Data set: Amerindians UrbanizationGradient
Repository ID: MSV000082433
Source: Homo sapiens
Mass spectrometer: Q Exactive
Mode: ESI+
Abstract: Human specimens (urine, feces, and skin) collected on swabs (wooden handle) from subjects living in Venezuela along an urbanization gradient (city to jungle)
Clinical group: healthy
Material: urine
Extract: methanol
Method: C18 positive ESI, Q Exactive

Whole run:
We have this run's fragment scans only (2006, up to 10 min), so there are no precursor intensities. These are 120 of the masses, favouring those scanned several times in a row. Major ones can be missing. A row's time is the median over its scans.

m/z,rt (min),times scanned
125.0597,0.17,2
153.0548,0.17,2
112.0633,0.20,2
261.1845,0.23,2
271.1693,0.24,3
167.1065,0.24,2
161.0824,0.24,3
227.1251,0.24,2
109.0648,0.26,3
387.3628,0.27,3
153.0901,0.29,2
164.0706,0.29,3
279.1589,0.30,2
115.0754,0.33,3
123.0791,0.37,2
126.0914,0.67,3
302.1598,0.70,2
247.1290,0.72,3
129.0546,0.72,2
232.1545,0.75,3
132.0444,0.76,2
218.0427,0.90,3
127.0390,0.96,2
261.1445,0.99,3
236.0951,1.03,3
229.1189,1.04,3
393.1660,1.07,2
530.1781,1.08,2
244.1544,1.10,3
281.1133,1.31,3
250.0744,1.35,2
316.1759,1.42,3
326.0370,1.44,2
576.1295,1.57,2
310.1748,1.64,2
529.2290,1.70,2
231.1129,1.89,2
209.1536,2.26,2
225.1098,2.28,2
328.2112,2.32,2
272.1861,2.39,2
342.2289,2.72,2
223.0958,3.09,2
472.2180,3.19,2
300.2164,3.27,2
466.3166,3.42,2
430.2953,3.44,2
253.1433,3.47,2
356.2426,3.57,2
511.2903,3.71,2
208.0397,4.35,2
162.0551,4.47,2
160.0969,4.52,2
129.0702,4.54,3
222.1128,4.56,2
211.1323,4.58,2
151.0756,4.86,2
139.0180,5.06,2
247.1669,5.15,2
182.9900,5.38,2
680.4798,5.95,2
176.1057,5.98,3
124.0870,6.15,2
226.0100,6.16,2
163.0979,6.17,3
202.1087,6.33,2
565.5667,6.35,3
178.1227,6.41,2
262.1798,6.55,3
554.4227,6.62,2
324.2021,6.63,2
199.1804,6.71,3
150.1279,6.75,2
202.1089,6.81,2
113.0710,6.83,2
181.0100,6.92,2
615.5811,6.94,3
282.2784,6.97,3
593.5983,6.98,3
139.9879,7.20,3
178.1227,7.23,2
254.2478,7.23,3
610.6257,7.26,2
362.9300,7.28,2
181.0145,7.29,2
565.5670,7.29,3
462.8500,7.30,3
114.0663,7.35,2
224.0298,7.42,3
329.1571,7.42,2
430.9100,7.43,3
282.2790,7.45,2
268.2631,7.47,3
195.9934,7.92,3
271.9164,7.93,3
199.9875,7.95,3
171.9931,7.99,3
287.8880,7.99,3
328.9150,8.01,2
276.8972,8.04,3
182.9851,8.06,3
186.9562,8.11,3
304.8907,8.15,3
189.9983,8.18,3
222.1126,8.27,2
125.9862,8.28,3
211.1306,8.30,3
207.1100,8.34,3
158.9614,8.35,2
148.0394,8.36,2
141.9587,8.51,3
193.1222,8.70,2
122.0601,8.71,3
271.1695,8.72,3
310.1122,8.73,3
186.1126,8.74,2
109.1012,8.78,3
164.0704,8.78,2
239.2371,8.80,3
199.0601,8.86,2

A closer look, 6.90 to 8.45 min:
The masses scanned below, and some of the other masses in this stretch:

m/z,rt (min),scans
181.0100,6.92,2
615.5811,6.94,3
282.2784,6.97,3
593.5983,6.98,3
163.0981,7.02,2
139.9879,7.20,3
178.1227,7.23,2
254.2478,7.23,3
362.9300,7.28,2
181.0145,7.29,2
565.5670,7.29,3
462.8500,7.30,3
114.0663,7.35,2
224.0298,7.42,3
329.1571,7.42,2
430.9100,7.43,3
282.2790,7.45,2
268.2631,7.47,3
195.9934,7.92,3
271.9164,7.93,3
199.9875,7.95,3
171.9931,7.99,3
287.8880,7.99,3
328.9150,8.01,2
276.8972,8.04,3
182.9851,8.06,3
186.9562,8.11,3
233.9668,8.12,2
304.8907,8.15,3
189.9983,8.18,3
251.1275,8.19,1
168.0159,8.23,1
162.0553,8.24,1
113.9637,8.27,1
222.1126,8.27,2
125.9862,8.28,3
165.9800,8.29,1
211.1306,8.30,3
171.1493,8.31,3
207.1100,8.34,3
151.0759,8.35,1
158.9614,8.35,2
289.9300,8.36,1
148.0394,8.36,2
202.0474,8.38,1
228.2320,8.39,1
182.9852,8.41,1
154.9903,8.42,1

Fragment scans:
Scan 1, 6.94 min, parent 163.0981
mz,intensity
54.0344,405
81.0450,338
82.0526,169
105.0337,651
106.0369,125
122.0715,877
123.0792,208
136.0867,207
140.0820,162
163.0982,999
Composition C8H11N4+; not identified further.
Peaks:
54.0344 C3H4N+
81.0450 C4H5N2+ loss of C4H6N2
122.0715 C6H8N3+ loss of C2H3N
123.0792 C6H9N3+•
136.0867 C7H10N3+ loss of HCN
163.0982 C8H11N4+ (precursor)

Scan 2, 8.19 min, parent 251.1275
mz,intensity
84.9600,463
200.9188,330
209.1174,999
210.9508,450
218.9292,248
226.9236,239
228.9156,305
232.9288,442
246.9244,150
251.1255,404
Composition C14H19O4+; not identified further. This scan alone may not settle the call. Much of the strong signal is not assigned to this ion.

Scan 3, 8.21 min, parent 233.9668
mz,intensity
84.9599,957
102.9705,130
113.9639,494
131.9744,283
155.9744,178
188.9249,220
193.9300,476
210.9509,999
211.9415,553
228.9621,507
Reads as inorganic or metal-containing ion.

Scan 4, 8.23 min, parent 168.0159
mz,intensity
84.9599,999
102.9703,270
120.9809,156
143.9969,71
Reads as inorganic or metal-containing ion.

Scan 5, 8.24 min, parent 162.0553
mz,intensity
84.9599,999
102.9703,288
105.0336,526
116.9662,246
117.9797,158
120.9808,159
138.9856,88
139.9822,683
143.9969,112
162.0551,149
Ion formula probably C9H8NO2+. Much of the strong signal is not assigned to this ion.

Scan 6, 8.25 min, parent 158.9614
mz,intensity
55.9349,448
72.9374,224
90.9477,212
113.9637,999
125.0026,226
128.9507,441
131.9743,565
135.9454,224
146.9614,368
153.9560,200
Reads as salt cluster ion.

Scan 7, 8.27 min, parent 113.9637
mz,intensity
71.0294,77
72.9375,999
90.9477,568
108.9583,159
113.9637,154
Probably not a sample metabolite as such: iron adduct ion, FeC2H4NO+.

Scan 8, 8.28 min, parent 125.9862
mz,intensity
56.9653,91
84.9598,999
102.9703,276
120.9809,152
Probably not a sample metabolite as such: calcium adduct ion, CaC3H4NO2+.

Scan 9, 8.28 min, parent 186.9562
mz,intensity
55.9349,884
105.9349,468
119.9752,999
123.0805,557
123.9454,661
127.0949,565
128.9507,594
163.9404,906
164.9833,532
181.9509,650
Reads as inorganic or metal-containing ion.

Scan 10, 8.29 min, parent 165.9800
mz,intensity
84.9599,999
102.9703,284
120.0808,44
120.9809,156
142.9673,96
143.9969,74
Reads as inorganic or metal-containing ion.

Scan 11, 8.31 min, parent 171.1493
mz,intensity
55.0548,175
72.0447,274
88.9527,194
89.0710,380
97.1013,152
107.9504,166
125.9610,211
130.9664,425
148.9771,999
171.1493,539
Ion formula probably C9H19N2O+. Much of the strong signal is not assigned to this ion.

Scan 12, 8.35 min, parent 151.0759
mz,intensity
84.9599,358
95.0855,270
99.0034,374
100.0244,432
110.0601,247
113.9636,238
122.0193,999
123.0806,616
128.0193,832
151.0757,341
Composition C9H11O2+; not identified further. This scan alone may not settle the call. Much of the strong signal is not assigned to this ion.

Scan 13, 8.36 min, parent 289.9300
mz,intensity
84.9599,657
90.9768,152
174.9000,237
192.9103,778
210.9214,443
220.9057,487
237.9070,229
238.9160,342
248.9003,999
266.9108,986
Reads as inorganic or metal-containing ion.

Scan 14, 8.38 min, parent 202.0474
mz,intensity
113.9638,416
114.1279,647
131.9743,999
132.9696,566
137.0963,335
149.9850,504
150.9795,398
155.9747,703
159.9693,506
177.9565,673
Ion formula probably C9H9NNaO3+. Another ion of the same compound would help confirm this. Much of the strong signal is not assigned to this ion.

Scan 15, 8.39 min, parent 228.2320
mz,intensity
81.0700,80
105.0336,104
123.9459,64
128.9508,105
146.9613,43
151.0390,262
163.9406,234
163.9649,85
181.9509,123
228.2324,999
Composition C14H30NO+; not identified further. This scan alone may not settle the call.

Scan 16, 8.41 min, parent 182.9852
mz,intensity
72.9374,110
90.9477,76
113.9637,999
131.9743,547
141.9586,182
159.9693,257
Reads as inorganic or metal-containing ion.

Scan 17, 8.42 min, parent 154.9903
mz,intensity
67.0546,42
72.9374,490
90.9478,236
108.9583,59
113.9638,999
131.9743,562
Reads as inorganic or metal-containing ion.

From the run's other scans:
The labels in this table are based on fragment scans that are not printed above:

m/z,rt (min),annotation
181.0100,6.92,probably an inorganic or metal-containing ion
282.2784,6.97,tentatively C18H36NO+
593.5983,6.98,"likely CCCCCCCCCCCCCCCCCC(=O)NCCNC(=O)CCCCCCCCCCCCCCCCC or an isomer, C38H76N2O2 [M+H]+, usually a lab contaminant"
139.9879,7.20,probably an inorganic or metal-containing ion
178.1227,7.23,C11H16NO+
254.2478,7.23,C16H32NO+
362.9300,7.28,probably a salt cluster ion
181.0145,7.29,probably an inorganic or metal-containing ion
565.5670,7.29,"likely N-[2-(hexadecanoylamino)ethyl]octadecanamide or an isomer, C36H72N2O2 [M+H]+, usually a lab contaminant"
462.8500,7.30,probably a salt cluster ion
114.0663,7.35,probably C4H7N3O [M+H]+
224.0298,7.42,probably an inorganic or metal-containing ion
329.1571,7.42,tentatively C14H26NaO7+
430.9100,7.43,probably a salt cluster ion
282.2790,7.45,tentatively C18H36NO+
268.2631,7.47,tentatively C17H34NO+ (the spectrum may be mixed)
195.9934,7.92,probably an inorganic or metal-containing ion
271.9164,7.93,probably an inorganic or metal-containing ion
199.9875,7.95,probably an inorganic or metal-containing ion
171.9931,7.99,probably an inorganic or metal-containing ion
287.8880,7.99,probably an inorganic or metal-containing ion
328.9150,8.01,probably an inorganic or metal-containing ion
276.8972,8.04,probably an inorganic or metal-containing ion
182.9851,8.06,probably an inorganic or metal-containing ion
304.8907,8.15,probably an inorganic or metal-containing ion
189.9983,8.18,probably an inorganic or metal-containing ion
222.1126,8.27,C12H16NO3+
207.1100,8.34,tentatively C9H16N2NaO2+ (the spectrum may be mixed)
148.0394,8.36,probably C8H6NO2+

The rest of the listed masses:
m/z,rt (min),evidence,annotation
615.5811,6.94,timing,"probably [M+Na]+ of the molecule that gives 593.5983 (C38H76N2O2), usually a lab contaminant"
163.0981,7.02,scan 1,C8H11N4+
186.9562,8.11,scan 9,probably an inorganic or metal-containing ion
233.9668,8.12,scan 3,probably an inorganic or metal-containing ion
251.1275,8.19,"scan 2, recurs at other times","probably C14H19O4+ (the spectrum may be mixed) (perhaps background, or a peak's tail)"
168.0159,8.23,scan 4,probably an inorganic or metal-containing ion
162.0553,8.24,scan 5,tentatively C9H8NO2+ (the spectrum may be mixed)
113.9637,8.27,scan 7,probably an iron adduct ion
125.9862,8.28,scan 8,probably a calcium adduct ion
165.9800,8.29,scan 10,probably an inorganic or metal-containing ion
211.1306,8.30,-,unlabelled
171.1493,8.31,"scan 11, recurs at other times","tentatively C9H19N2O+ (the spectrum may be mixed) (perhaps background, or a peak's tail)"
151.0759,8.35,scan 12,probably C9H11O2+ (the spectrum may be mixed)
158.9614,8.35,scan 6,probably a salt cluster ion
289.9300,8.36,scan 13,probably an inorganic or metal-containing ion
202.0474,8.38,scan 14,tentatively C9H9NNaO3+ (the spectrum may be mixed)
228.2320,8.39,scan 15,probably C14H30NO+
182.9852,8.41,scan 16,probably an inorganic or metal-containing ion
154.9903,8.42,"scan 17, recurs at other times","probably an inorganic or metal-containing ion (perhaps background, or a peak's tail)"

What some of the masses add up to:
- At 6.98 min, 2 masses probably come from one molecule, likely CCCCCCCCCCCCCCCCCC(=O)NCCNC(=O)CCCCCCCCCCCCCCCCC or an isomer (C38H76N2O2), usually a lab contaminant: 593.5983 [M+H]+ and 615.5811 [M+Na]+.